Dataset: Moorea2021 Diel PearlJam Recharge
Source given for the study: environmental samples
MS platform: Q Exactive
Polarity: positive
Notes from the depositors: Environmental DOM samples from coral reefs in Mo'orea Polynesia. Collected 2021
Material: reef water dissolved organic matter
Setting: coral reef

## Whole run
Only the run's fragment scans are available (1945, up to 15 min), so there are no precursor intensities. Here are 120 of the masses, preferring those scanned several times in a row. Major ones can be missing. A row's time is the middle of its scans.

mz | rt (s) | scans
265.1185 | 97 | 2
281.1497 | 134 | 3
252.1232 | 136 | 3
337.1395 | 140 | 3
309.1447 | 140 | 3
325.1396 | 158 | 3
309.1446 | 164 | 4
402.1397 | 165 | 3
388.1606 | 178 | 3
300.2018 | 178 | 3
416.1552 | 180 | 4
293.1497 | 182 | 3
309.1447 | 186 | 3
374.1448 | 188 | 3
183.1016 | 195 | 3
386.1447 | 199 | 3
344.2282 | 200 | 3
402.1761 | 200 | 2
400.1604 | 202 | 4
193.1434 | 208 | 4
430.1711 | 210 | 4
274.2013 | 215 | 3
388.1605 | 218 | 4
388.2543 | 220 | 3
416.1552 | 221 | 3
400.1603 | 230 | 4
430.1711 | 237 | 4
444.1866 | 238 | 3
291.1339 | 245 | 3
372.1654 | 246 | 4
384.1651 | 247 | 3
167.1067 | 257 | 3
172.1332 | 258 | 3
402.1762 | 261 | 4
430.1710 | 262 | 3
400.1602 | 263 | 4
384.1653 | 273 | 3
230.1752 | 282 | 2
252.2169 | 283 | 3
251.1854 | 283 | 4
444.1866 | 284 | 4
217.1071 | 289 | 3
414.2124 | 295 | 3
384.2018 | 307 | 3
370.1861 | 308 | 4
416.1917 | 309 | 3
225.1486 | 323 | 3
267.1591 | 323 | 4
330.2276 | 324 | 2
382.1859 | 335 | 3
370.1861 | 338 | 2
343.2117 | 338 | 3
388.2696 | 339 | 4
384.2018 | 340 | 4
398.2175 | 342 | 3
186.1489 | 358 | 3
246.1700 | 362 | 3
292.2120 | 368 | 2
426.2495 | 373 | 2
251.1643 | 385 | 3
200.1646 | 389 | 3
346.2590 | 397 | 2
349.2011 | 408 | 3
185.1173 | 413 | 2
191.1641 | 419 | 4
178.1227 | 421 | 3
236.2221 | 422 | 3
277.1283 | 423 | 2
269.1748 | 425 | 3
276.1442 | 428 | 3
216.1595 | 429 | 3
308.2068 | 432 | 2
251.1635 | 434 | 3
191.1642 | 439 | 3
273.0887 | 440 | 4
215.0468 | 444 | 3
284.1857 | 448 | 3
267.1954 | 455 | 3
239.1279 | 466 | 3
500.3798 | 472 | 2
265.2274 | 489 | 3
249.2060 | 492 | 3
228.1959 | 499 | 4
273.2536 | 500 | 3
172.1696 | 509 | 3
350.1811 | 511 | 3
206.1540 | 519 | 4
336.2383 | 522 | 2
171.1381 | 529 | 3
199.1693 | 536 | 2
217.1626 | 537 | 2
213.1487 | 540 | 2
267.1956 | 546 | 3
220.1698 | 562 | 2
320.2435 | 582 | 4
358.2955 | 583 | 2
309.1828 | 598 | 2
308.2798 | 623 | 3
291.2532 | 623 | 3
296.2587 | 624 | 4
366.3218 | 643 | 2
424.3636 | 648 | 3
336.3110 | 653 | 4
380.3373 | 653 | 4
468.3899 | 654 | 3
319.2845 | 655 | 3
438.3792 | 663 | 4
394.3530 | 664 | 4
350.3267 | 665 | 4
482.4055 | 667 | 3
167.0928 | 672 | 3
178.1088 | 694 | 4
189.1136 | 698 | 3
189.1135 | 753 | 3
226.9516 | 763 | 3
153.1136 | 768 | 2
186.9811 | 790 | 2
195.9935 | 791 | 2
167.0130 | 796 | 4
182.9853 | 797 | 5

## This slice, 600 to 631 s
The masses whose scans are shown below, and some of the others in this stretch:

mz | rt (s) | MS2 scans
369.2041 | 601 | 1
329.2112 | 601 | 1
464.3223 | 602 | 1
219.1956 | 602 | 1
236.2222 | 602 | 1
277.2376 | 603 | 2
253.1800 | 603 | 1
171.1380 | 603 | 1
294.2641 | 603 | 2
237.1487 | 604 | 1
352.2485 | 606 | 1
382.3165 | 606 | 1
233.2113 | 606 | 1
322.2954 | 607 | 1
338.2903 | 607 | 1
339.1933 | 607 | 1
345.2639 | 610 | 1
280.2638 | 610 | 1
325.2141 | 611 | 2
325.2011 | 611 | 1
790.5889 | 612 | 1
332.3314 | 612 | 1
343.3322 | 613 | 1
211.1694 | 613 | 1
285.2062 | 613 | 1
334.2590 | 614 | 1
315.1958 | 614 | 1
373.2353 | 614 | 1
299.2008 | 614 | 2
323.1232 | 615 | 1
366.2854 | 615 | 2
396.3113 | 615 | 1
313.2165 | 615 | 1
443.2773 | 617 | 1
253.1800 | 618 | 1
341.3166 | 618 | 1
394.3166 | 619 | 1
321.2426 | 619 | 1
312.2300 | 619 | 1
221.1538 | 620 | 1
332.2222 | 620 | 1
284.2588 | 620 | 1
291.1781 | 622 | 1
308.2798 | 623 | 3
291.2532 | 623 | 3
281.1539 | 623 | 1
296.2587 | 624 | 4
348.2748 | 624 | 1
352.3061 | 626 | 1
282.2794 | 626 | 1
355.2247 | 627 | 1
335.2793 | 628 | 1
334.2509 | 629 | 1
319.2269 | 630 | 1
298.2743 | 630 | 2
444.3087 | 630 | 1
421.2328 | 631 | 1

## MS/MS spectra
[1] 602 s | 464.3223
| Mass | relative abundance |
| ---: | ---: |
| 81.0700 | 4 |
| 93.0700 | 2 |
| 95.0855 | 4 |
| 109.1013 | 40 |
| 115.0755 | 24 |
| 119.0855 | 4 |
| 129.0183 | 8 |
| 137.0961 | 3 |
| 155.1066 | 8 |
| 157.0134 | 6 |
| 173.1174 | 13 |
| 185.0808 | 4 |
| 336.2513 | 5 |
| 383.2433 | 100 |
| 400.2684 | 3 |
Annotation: C23H46NO8+; most likely C23H42O8 as [M+NH4]+. No structure assigned. (p = 0.93).
Assigned peaks: m/z 109.1013 C8H13+; m/z 115.0755 C6H11O2+; m/z 129.0183 C5H5O4+; m/z 155.1066 C9H15O2+; m/z 157.0134 C6H5O5+; m/z 173.1174 C9H17O3+; m/z 383.2433 C21H35O6+

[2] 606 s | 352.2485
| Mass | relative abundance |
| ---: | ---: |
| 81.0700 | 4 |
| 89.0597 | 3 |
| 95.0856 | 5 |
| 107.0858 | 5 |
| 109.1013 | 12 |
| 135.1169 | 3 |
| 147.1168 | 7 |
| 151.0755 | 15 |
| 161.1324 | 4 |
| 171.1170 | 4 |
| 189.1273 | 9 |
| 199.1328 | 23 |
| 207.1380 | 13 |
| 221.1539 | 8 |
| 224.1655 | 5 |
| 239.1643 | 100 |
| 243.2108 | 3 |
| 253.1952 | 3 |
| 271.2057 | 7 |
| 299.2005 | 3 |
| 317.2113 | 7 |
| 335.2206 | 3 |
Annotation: C20H34NO4+; most likely C20H30O4 as [M+NH4]+. No structure assigned. (p = 0.91).
Assigned peaks: m/z 95.0856 C7H11+; m/z 107.0858 C8H11+; m/z 109.1013 C8H13+; m/z 147.1168 C11H15+; m/z 151.0755 C9H11O2+; m/z 189.1273 C13H17O+; m/z 199.1328 C11H19O3+; m/z 207.1380 C13H19O2+; m/z 221.1539 C14H21O2+; m/z 224.1655 C13H22NO2+; m/z 239.1643 C14H23O3+; m/z 271.2057 C19H27O+; m/z 317.2113 C20H29O3+ (loss of H2O + NH3)

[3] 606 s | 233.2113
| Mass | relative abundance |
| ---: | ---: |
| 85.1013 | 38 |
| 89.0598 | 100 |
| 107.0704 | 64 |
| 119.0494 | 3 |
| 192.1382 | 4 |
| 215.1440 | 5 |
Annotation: C13H29O3+; most likely C13H28O3 as [M+H]+. No structure assigned. (p = 0.99).
Assigned peaks: m/z 85.1013 C6H13+; m/z 107.0704 C4H11O3+
Possible structures for C13H28O3 [M+H]+ (probability): 2-(2-nonoxyethoxy)ethanol, CCCCCCCCCOCCOCCO: 0.27; 2-[2-(7-methyloctoxy)ethoxy]ethanol, CC(C)CCCCCCOCCOCCO: 0.10; not listed: 0.63

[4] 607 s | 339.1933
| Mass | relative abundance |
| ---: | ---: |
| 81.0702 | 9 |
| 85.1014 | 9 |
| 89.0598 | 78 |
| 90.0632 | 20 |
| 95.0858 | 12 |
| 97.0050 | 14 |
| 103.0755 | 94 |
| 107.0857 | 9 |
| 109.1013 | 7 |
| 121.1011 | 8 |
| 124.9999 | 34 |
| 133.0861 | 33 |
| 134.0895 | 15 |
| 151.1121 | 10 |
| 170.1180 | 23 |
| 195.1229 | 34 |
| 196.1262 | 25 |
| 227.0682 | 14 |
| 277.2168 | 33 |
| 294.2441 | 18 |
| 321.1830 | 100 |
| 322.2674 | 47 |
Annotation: Ion formula C20H28NaO3+; adduct and structure open. Another ion of the same compound would help confirm this. (p = 0.97).
Assigned peaks: m/z 81.0702 C6H9+; m/z 85.1014 C6H13+; m/z 95.0858 C7H11+; m/z 103.0755 C5H11O2+; m/z 107.0857 C8H11+; m/z 109.1013 C8H13+; m/z 121.1011 C9H13+; m/z 151.1121 C10H15O+; m/z 227.0682 C12H12NaO3+; m/z 321.1830 C20H26NaO2+ (loss of H2O)

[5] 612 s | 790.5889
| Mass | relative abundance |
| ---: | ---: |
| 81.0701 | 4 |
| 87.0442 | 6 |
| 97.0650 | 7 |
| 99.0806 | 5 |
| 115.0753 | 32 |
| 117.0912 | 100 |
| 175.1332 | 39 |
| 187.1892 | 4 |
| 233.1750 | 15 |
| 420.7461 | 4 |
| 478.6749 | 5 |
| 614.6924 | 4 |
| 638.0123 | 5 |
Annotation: Likely CC(O)COC(C)COC(C)COC(C)COC(C)COC(C)COC(C)COC(C)COC(C)COC(C)COC(C)COC(C)COC(C)CO (C39H80O14, [M+NH4]+). (p = 0.75). Class: Organooxygen compounds.
Assigned peaks: m/z 81.0701 C6H9+; m/z 87.0442 C4H7O2+; m/z 97.0650 C6H9O+; m/z 99.0806 C6H11O+; m/z 115.0753 C6H11O2+; m/z 117.0912 C6H13O2+; m/z 175.1332 C9H19O3+; m/z 233.1750 C12H25O4+
Possible structures for C39H80O14 [M+NH4]+ (probability): CC(O)COC(C)COC(C)COC(C)COC(C)COC(C)COC(C)COC(C)COC(C)COC(C)COC(C)COC(C)COC(C)CO: 0.75; not listed: 0.25

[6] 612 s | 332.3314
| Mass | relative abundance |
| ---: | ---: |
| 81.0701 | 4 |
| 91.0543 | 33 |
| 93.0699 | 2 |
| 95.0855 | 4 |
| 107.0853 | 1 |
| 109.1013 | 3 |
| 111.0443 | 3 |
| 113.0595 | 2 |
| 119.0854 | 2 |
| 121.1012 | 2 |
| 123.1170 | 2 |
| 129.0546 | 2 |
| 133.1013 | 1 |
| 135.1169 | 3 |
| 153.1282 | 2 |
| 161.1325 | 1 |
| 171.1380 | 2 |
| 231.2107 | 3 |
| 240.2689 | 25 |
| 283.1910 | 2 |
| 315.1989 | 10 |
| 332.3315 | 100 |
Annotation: Tentatively Benzyl-dimethyl-tetradecylammonium, CCCCCCCCCCCCCC[N+](C)(C)Cc1ccccc1 or a related isomer (C23H42N, [M]+). This scan alone may not settle the call. (p = 0.52).
Assigned peaks: m/z 81.0701 C6H9+; m/z 91.0543 C7H7+; m/z 93.0699 C7H9+; m/z 95.0855 C7H11+; m/z 107.0853 C8H11+; m/z 109.1013 C8H13+; m/z 119.0854 C9H11+; m/z 121.1012 C9H13+; m/z 123.1170 C9H15+; m/z 133.1013 C10H13+; m/z 135.1169 C10H15+; m/z 161.1325 C12H17+; m/z 231.2107 C17H27+; m/z 240.2689 C16H34N+ (loss of C7H8); m/z 332.3315 precursor

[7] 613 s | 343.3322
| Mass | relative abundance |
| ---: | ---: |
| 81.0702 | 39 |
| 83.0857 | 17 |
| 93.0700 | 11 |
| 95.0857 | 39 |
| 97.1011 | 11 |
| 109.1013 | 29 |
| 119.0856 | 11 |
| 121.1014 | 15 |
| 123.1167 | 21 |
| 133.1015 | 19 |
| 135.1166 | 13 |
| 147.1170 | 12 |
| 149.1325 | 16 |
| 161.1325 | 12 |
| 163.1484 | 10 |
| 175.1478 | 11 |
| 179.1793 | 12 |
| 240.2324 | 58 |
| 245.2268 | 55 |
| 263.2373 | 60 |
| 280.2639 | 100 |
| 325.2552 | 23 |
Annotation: Candidate ion formulas, none certain: C20H43N2O2+ 0.44. Small ions: 135.1166 C10H15+, 133.1015 C10H13+, 123.1167 C9H15+, 121.1014 C9H13+, 119.0856 C9H11+, 109.1013 C8H13+, 97.1011 C7H13+, 95.0857 C7H11+, 93.0700 C7H9+, 83.0857 C6H11+, 81.0702 C6H9+.

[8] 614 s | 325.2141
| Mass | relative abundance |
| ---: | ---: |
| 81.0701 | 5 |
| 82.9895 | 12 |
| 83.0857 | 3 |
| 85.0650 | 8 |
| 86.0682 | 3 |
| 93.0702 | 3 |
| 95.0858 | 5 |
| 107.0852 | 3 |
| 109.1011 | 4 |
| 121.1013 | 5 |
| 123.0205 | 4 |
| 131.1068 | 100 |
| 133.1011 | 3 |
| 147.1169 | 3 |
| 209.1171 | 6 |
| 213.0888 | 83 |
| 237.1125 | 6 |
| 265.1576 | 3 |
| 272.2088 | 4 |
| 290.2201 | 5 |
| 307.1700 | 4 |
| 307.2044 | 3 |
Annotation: Tentative composition C15H34O5P+. This scan alone may not settle the call. (p = 0.77).
Assigned peaks: m/z 81.0701 C6H9+; m/z 82.9895 H4O3P+; m/z 85.0650 C5H9O+; m/z 95.0858 C7H11+; m/z 121.1013 C9H13+; m/z 131.1068 C7H15O2+; m/z 213.0888 C7H18O5P+

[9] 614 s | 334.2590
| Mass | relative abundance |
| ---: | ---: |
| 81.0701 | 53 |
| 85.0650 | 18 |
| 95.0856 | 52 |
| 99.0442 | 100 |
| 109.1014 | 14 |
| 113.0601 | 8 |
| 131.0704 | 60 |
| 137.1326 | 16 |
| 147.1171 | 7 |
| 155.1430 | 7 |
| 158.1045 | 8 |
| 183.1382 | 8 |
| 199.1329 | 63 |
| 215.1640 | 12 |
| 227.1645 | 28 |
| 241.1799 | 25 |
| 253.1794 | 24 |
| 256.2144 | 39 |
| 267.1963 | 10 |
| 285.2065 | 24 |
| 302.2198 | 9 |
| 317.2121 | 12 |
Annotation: Tentative composition C17H36NO5+. (p = 0.84).
Assigned peaks: m/z 81.0701 C6H9+; m/z 85.0650 C5H9O+; m/z 95.0856 C7H11+; m/z 99.0442 C5H7O2+; m/z 109.1014 C8H13+; m/z 113.0601 C6H9O2+; m/z 131.0704 C6H11O3+; m/z 137.1326 C10H17+; m/z 147.1171 C11H15+; m/z 155.1430 C10H19O+; m/z 183.1382 C11H19O2+; m/z 215.1640 C12H23O3+; m/z 241.1799 C14H25O3+; m/z 253.1794 C15H25O3+; m/z 267.1963 C16H27O3+; m/z 285.2065 C16H29O4+

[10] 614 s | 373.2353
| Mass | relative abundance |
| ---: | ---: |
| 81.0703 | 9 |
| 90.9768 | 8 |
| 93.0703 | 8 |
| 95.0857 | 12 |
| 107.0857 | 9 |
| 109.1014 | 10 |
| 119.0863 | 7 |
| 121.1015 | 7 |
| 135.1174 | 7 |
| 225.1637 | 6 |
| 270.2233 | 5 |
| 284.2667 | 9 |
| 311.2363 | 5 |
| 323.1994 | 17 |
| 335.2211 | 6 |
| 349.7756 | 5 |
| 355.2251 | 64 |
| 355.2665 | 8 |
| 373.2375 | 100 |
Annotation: C21H34NaO4+; most likely C21H34O4 as [M+Na]+. No structure assigned. (p = 0.72).
Assigned peaks: m/z 81.0703 C6H9+; m/z 93.0703 C7H9+; m/z 95.0857 C7H11+; m/z 107.0857 C8H11+; m/z 109.1014 C8H13+; m/z 119.0863 C9H11+; m/z 121.1015 C9H13+; m/z 135.1174 C10H15+; m/z 335.2211 C20H31O4+ (loss of CH3Na); m/z 355.2251 C21H32NaO3+ (loss of H2O); m/z 373.2375 precursor
Possible structures for C21H34O4 [M+Na]+ (probability): 5-trans U-46619, CCCCCC(O)C=CC1C2CC(CO2)C1CC=CCCCC(=O)O: 0.12; CCCCCC(O)C=CC1C2CCC(O2)C1CC=CCCCC(=O)O: 0.06; 5-trans U-44069, CCCCCC(O)C=CC1C2COC(C2)C1CC=CCCCC(=O)O: 0.03; not listed: 0.79

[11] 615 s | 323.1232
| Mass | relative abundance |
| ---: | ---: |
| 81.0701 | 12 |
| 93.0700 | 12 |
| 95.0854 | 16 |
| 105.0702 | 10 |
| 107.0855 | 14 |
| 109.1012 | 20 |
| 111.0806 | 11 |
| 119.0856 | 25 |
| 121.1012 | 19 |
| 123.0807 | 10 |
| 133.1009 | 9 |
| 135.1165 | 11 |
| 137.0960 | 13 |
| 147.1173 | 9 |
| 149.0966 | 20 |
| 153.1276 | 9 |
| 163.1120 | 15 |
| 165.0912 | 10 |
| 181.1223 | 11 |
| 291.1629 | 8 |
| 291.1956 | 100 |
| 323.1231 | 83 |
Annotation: Small ions: 165.0912 C10H13O2+, 163.1120 C11H15O+, 153.1276 C10H17O+, 149.0966 C10H13O+, 137.0960 C9H13O+, 135.1165 C10H15+, 133.1009 C10H13+, 123.0807 C8H11O+, 121.1012 C9H13+, 119.0856 C9H11+, 111.0806 C7H11O+, 109.1012 C8H13+, 107.0855 C8H11+, 105.0702 C8H9+, 95.0854 C7H11+, 93.0700 C7H9+, 81.0701 C6H9+.

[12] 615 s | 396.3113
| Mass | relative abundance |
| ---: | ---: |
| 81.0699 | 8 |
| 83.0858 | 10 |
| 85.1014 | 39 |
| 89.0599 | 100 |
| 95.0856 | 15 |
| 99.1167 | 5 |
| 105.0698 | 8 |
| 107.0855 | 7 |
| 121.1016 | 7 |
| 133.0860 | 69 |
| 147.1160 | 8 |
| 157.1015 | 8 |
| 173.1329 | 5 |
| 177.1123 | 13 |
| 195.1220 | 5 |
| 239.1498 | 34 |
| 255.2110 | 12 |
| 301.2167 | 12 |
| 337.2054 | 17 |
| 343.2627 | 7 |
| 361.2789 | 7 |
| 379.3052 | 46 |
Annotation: Tentative composition C23H42NO4+. (p = 0.66).
Assigned peaks: m/z 81.0699 C6H9+; m/z 83.0858 C6H11+; m/z 85.1014 C6H13+; m/z 95.0856 C7H11+; m/z 99.1167 C7H15+; m/z 105.0698 C8H9+; m/z 107.0855 C8H11+; m/z 121.1016 C9H13+; m/z 147.1160 C11H15+; m/z 157.1015 C12H13+; m/z 173.1329 C13H17+; m/z 301.2167 C20H29O2+; m/z 343.2627 C23H35O2+ (loss of 2 H2O + NH3)

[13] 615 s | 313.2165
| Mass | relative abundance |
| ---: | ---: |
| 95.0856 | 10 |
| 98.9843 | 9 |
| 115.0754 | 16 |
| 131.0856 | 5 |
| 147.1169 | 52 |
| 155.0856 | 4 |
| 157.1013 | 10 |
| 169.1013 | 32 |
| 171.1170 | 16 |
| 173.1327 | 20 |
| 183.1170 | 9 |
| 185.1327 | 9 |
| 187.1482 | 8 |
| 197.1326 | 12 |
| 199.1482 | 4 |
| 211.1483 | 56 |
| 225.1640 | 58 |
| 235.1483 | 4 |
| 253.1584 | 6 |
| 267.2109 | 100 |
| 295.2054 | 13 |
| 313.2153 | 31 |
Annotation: Ion formula C21H29O2+; adduct and structure open. (p = 1.00).
Assigned peaks: m/z 95.0856 C7H11+; m/z 115.0754 C6H11O2+; m/z 131.0856 C10H11+; m/z 147.1169 C11H15+; m/z 155.0856 C12H11+; m/z 157.1013 C12H13+; m/z 169.1013 C13H13+; m/z 171.1170 C13H15+; m/z 173.1327 C13H17+; m/z 183.1170 C14H15+; m/z 185.1327 C14H17+; m/z 187.1482 C14H19+; m/z 197.1326 C15H17+; m/z 199.1482 C15H19+; m/z 211.1483 C16H19+; m/z 225.1640 C17H21+ (loss of C4H8O2); m/z 235.1483 C18H19+; m/z 253.1584 C18H21O+ (loss of C3H8O); m/z 267.2109 C20H27+ (loss of CH2O2); m/z 295.2054 C21H27O+ (loss of H2O); m/z 313.2153 precursor

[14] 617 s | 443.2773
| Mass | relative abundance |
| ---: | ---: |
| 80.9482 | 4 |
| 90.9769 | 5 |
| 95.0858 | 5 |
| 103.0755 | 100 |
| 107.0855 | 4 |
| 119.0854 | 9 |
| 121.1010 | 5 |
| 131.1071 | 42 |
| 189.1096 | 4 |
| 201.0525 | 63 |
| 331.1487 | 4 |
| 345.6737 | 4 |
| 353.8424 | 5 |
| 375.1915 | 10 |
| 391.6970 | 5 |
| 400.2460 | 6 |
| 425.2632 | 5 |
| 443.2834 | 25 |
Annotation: Tentative composition C20H44O8P+. (p = 0.54).
Assigned peaks: m/z 95.0858 C7H11+; m/z 103.0755 C5H11O2+; m/z 119.0854 C9H11+; m/z 121.1010 C9H13+; m/z 131.1071 C7H15O2+; m/z 201.0525 C5H14O6P+

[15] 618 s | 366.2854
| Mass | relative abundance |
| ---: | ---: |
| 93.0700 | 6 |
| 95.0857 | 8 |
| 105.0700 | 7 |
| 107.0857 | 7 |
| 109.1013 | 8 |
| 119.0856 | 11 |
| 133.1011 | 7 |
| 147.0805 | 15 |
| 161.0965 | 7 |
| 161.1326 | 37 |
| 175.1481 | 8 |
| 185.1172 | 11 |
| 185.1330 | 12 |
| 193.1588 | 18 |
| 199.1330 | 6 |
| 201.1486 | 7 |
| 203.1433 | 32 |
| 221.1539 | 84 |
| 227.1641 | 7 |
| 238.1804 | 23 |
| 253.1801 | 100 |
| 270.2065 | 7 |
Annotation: Tentative composition C18H40NO6+. Another ion of the same compound would help confirm this. (p = 0.84).
Assigned peaks: m/z 93.0700 C7H9+; m/z 95.0857 C7H11+; m/z 105.0700 C8H9+; m/z 107.0857 C8H11+; m/z 109.1013 C8H13+; m/z 119.0856 C9H11+; m/z 133.1011 C10H13+; m/z 147.0805 C10H11O+; m/z 161.0965 C11H13O+; m/z 161.1326 C12H17+; m/z 175.1481 C13H19+; m/z 185.1172 C10H17O3+; m/z 185.1330 C14H17+; m/z 193.1588 C13H21O+; m/z 199.1330 C11H19O3+; m/z 201.1486 C11H21O3+; m/z 253.1801 C15H25O3+; m/z 270.2065 C15H28NO3+

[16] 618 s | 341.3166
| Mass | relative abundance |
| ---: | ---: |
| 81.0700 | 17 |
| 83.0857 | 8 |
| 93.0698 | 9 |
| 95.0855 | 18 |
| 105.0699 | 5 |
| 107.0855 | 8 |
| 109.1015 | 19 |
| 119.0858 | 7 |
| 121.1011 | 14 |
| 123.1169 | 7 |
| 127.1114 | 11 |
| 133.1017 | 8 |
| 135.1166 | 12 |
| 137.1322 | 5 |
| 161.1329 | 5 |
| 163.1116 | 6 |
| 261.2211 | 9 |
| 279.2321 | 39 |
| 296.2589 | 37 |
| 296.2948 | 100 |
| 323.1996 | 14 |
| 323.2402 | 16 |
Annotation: Tentative composition C20H41N2O2+. Another ion of the same compound would help confirm this. (p = 0.61).
Assigned peaks: m/z 81.0700 C6H9+; m/z 83.0857 C6H11+; m/z 93.0698 C7H9+; m/z 95.0855 C7H11+; m/z 105.0699 C8H9+; m/z 107.0855 C8H11+; m/z 109.1015 C8H13+; m/z 119.0858 C9H11+; m/z 121.1011 C9H13+; m/z 123.1169 C9H15+; m/z 127.1114 C8H15O+; m/z 133.1017 C10H13+; m/z 135.1166 C10H15+; m/z 137.1322 C10H17+; m/z 161.1329 C12H17+; m/z 163.1116 C11H15O+; m/z 296.2589 C18H34NO2+ (loss of C2H7N); m/z 296.2948 C19H38NO+ (loss of CH3NO)

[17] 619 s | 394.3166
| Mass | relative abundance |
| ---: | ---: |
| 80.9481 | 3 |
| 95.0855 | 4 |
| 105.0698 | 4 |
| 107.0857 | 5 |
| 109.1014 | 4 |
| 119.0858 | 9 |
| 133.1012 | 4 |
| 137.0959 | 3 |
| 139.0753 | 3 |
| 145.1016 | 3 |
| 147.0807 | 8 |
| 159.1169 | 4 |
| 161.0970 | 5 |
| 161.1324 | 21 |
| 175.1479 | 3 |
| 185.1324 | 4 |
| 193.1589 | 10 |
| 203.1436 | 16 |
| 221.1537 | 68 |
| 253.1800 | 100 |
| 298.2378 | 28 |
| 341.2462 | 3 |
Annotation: Candidate ion formulas, none certain: C20H44NO6+ 0.25. Small ions: 161.1324 C12H17+, 119.0858 C9H11+, 107.0857 C8H11+.

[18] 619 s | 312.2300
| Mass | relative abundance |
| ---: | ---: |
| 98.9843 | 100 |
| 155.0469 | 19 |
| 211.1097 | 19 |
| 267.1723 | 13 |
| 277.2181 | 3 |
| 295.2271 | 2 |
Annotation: C14H35NO4P+; most likely C14H31O4P as [M+NH4]+. No structure assigned. (p = 0.72).
Assigned peaks: m/z 98.9843 H4O4P+; m/z 155.0469 C4H12O4P+; m/z 211.1097 C8H20O4P+; m/z 267.1723 C12H28O4P+ (loss of C2H7N)
Possible structures for C14H31O4P [M+NH4]+ (probability): dibutyl hexyl phosphate, CCCCCCOP(=O)(OCCCC)OCCCC: 0.11; butyl ethyl octyl phosphate, CCCCCCCCOP(=O)(OCC)OCCCC: 0.04; not listed: 0.85

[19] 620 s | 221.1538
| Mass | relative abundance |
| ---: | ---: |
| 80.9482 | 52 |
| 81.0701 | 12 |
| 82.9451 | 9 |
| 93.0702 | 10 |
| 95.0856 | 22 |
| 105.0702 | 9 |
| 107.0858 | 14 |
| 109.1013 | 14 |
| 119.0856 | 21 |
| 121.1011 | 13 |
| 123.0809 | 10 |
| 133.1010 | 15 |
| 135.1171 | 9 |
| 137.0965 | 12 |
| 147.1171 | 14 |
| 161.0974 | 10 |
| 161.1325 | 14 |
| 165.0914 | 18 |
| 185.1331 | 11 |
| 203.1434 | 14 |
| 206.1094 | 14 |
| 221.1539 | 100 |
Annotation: Ion formula C14H21O2+; adduct and structure open. (p = 1.00).
Assigned peaks: m/z 81.0701 C6H9+; m/z 93.0702 C7H9+; m/z 95.0856 C7H11+; m/z 105.0702 C8H9+; m/z 107.0858 C8H11+; m/z 109.1013 C8H13+; m/z 119.0856 C9H11+; m/z 121.1011 C9H13+; m/z 123.0809 C8H11O+ (loss of C6H10O); m/z 133.1010 C10H13+ (loss of C4H8O2); m/z 135.1171 C10H15+ (loss of C4H6O2); m/z 137.0965 C9H13O+ (loss of C5H8O); m/z 147.1171 C11H15+ (loss of C3H6O2); m/z 161.1325 C12H17+ (loss of C2H4O2); m/z 165.0914 C10H13O2+ (loss of C4H8); m/z 185.1331 C14H17+ (loss of 2 H2O); m/z 203.1434 C14H19O+ (loss of H2O); m/z 221.1539 precursor

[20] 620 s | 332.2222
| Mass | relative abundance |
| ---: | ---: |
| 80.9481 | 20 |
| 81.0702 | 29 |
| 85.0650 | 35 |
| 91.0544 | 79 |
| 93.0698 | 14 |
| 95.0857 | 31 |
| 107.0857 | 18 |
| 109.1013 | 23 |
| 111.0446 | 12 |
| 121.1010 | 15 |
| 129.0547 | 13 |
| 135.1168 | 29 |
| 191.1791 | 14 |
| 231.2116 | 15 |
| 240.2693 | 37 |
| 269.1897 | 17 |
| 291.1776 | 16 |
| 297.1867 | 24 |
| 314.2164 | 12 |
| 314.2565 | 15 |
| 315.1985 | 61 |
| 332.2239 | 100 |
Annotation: Ion formula C20H30NO3+; adduct and structure open. (p = 0.99).
Assigned peaks: m/z 81.0702 C6H9+; m/z 85.0650 C5H9O+; m/z 91.0544 C7H7+; m/z 93.0698 C7H9+; m/z 95.0857 C7H11+; m/z 107.0857 C8H11+; m/z 109.1013 C8H13+; m/z 111.0446 C6H7O2+; m/z 121.1010 C9H13+; m/z 129.0547 C6H9O3+; m/z 135.1168 C10H15+; m/z 191.1791 C14H23+; m/z 231.2116 C17H27+; m/z 269.1897 C19H25O+ (loss of CH5NO2); m/z 332.2239 precursor

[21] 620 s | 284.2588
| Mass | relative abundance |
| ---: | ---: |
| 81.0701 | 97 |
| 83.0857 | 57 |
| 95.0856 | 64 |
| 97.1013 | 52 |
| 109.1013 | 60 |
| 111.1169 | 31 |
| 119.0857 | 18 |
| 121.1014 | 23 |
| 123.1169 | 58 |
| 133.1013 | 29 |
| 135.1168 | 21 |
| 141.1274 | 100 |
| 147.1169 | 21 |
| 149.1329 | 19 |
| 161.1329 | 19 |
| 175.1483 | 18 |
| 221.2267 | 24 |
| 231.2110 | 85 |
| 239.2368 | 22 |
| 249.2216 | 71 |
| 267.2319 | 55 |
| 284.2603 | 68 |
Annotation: Ion formula C17H34NO2+; adduct and structure open. (p = 1.00).
Assigned peaks: m/z 81.0701 C6H9+; m/z 83.0857 C6H11+; m/z 95.0856 C7H11+; m/z 97.1013 C7H13+; m/z 109.1013 C8H13+; m/z 111.1169 C8H15+; m/z 119.0857 C9H11+; m/z 121.1014 C9H13+; m/z 123.1169 C9H15+; m/z 133.1013 C10H13+; m/z 135.1168 C10H15+; m/z 141.1274 C9H17O+; m/z 147.1169 C11H15+; m/z 149.1329 C11H17+; m/z 221.2267 C16H29+ (loss of CH5NO2); m/z 231.2110 C17H27+ (loss of 2 H2O + NH3); m/z 239.2368 C16H31O+ (loss of CH3NO); m/z 249.2216 C17H29O+ (loss of H2O + NH3); m/z 267.2319 C17H31O2+ (loss of NH3); m/z 284.2603 precursor

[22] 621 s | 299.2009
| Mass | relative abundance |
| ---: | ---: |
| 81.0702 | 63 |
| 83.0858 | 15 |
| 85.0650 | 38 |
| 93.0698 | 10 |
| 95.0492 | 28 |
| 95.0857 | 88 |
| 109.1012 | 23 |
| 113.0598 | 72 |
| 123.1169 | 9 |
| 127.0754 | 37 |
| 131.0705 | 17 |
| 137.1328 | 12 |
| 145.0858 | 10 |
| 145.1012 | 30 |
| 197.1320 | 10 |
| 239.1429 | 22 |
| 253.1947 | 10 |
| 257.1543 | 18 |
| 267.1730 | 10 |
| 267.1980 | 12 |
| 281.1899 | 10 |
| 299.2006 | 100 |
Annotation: Ion formula C20H27O2+; adduct and structure open. (p = 1.00).
Assigned peaks: m/z 81.0702 C6H9+; m/z 83.0858 C6H11+; m/z 85.0650 C5H9O+; m/z 93.0698 C7H9+; m/z 95.0492 C6H7O+; m/z 95.0857 C7H11+; m/z 109.1012 C8H13+; m/z 113.0598 C6H9O2+; m/z 123.1169 C9H15+; m/z 127.0754 C7H11O2+; m/z 137.1328 C10H17+; m/z 145.1012 C11H13+; m/z 197.1320 C15H17+; m/z 239.1429 C17H19O+ (loss of C3H8O); m/z 253.1947 C19H25+ (loss of CH2O2); m/z 257.1543 C17H21O2+ (loss of C3H6); m/z 281.1899 C20H25O+ (loss of H2O); m/z 299.2006 precursor

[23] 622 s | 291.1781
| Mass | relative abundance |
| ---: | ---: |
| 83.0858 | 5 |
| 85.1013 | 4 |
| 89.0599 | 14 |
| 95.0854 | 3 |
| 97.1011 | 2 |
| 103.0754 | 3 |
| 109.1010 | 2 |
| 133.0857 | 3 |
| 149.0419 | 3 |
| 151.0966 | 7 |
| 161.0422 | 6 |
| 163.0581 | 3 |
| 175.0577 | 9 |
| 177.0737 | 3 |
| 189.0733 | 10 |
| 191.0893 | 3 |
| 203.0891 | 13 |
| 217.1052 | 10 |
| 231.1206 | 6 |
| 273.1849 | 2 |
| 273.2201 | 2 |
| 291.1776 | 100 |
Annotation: Tentative composition C18H27OS+. (p = 0.90).
Assigned peaks: m/z 83.0858 C6H11+; m/z 85.1013 C6H13+; m/z 95.0854 C7H11+; m/z 97.1011 C7H13+; m/z 109.1010 C8H13+; m/z 149.0419 C9H9S+; m/z 161.0422 C10H9S+; m/z 163.0581 C10H11S+; m/z 175.0577 C11H11S+; m/z 177.0737 C11H13S+; m/z 189.0733 C12H13S+; m/z 191.0893 C12H15S+; m/z 203.0891 C13H15S+ (loss of C5H12O); m/z 217.1052 C14H17S+ (loss of C4H10O); m/z 231.1206 C15H19S+ (loss of C3H8O); m/z 291.1776 precursor

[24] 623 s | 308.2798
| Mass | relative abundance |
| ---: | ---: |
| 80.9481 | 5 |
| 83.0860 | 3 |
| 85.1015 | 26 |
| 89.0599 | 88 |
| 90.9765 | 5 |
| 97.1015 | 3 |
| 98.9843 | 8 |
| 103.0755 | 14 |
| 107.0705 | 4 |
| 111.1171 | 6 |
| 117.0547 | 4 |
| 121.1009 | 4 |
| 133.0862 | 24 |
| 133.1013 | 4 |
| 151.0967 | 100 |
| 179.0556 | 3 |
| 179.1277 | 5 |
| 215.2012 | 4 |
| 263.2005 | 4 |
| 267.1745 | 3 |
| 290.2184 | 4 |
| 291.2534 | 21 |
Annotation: Tentatively 2-[2-(2-decoxyethoxy)ethoxy]ethanol, CCCCCCCCCCOCCOCCOCCO or a related isomer (C16H34O4, [M+NH4]+). (p = 0.54). Class: Organooxygen compounds.
Assigned peaks: m/z 85.1015 C6H13+; m/z 103.0755 C5H11O2+; m/z 107.0705 C4H11O3+; m/z 111.1171 C8H15+; m/z 117.0547 C5H9O3+; m/z 121.1009 C9H13+; m/z 151.0967 C6H15O4+; m/z 179.1277 C8H19O4+; m/z 291.2534 C16H35O4+ (loss of NH3)

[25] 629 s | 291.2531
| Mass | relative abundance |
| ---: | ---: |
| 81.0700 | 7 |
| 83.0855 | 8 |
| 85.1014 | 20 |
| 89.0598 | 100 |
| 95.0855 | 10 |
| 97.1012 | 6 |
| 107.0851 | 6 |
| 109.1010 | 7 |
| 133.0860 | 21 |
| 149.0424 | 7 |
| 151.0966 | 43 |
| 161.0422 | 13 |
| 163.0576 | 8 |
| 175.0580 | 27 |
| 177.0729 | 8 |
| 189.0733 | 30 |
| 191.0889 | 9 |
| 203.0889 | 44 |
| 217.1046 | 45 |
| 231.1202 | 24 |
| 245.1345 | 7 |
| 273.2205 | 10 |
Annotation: Comes out with scan 24, and together they fit one molecule, C16H34O4, as [M+NH4]+ there and [M+H]+ here. Tentatively 2-[2-(2-decoxyethoxy)ethoxy]ethanol, CCCCCCCCCCOCCOCCOCCO or a related isomer (C16H34O4, [M+H]+). (p = 0.52).
Assigned peaks: m/z 81.0700 C6H9+; m/z 83.0855 C6H11+; m/z 85.1014 C6H13+; m/z 95.0855 C7H11+; m/z 97.1012 C7H13+; m/z 107.0851 C8H11+; m/z 109.1010 C8H13+; m/z 151.0966 C6H15O4+

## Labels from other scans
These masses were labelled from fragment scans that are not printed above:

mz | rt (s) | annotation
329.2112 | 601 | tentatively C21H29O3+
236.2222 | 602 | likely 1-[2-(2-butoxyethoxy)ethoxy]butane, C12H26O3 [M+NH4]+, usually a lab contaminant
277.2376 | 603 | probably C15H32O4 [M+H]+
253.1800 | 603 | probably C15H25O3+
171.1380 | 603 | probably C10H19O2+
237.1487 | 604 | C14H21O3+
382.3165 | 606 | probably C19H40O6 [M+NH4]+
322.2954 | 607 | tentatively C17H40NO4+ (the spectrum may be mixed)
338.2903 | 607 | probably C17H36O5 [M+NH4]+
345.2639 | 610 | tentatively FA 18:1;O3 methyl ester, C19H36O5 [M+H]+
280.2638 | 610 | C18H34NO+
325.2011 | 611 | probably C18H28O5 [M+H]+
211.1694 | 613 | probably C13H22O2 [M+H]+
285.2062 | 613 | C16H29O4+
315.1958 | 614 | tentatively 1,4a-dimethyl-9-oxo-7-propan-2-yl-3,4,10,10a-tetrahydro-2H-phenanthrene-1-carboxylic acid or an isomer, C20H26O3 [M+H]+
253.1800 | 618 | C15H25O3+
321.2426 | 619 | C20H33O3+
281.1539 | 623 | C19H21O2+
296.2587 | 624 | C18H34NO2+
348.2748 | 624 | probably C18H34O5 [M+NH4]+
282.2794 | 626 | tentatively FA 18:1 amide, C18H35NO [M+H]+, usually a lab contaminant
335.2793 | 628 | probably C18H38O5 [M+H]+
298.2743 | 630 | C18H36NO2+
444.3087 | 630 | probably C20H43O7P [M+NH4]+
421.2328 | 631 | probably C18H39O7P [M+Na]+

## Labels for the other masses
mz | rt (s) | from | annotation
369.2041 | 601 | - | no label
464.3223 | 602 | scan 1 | probably C23H42O8 [M+NH4]+
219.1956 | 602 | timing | probably [M+H]+ of the molecule that gives 236.2222 (likely 1-[2-(2-butoxyethoxy)ethoxy]butane), usually a lab contaminant
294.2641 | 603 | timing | probably [M+NH4]+ of the molecule that gives 277.2376 (C15H32O4)
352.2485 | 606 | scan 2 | probably C20H30O4 [M+NH4]+
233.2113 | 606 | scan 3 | probably C13H28O3 [M+H]+
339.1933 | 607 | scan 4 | probably C20H28NaO3+
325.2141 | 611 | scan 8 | tentatively C15H34O5P+
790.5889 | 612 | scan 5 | likely CC(O)COC(C)COC(C)COC(C)COC(C)COC(C)COC(C)COC(C)COC(C)COC(C)COC(C)COC(C)COC(C)CO, C39H80O14 [M+NH4]+, usually a lab contaminant
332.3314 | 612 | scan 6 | tentatively Benzyl-dimethyl-tetradecylammonium or an isomer, C23H42N [M]+, usually a lab contaminant
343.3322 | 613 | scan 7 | no label
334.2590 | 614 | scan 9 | tentatively C17H36NO5+
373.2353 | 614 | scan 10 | probably C21H34O4 [M+Na]+
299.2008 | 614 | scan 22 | C20H27O2+
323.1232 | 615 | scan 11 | no label
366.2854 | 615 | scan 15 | tentatively C18H40NO6+
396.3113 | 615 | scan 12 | tentatively C23H42NO4+
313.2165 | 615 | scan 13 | C21H29O2+
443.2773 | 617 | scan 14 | tentatively C20H44O8P+
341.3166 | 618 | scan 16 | tentatively C20H41N2O2+
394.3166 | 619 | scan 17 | no label
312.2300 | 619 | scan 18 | probably C14H31O4P [M+NH4]+
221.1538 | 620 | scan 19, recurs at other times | C14H21O2+ (perhaps background, or a peak's tail)
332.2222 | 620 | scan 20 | C20H30NO3+
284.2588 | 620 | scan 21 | C17H34NO2+
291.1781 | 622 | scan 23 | tentatively C18H27OS+
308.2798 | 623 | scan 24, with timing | probably [M+NH4]+ of the molecule that gives 291.2532 (tentatively 2-[2-(2-decoxyethoxy)ethoxy]ethanol or an isomer), usually a lab contaminant
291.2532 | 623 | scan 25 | tentatively 2-[2-(2-decoxyethoxy)ethoxy]ethanol or an isomer, C16H34O4 [M+H]+, usually a lab contaminant
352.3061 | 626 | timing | probably [M+NH4]+ of the molecule that gives 335.2793 (C18H38O5)
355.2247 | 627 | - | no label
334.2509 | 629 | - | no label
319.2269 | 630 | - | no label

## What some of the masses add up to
- At 602 s, 2 masses probably come from one molecule, likely 1-[2-(2-butoxyethoxy)ethoxy]butane (C12H26O3), usually a lab contaminant: 236.2222 [M+NH4]+ and 219.1956 [M+H]+.
- At 603 s, 2 masses probably come from one molecule, C15H32O4: 277.2376 [M+H]+ and 294.2641 [M+NH4]+.
- At 623 s, 2 masses probably come from one molecule, tentatively 2-[2-(2-decoxyethoxy)ethoxy]ethanol or an isomer (C16H34O4), usually a lab contaminant: 291.2532 [M+H]+ and 308.2798 [M+NH4]+.
- At 628 s, 2 masses probably come from one molecule, C18H38O5: 335.2793 [M+H]+ and 352.3061 [M+NH4]+.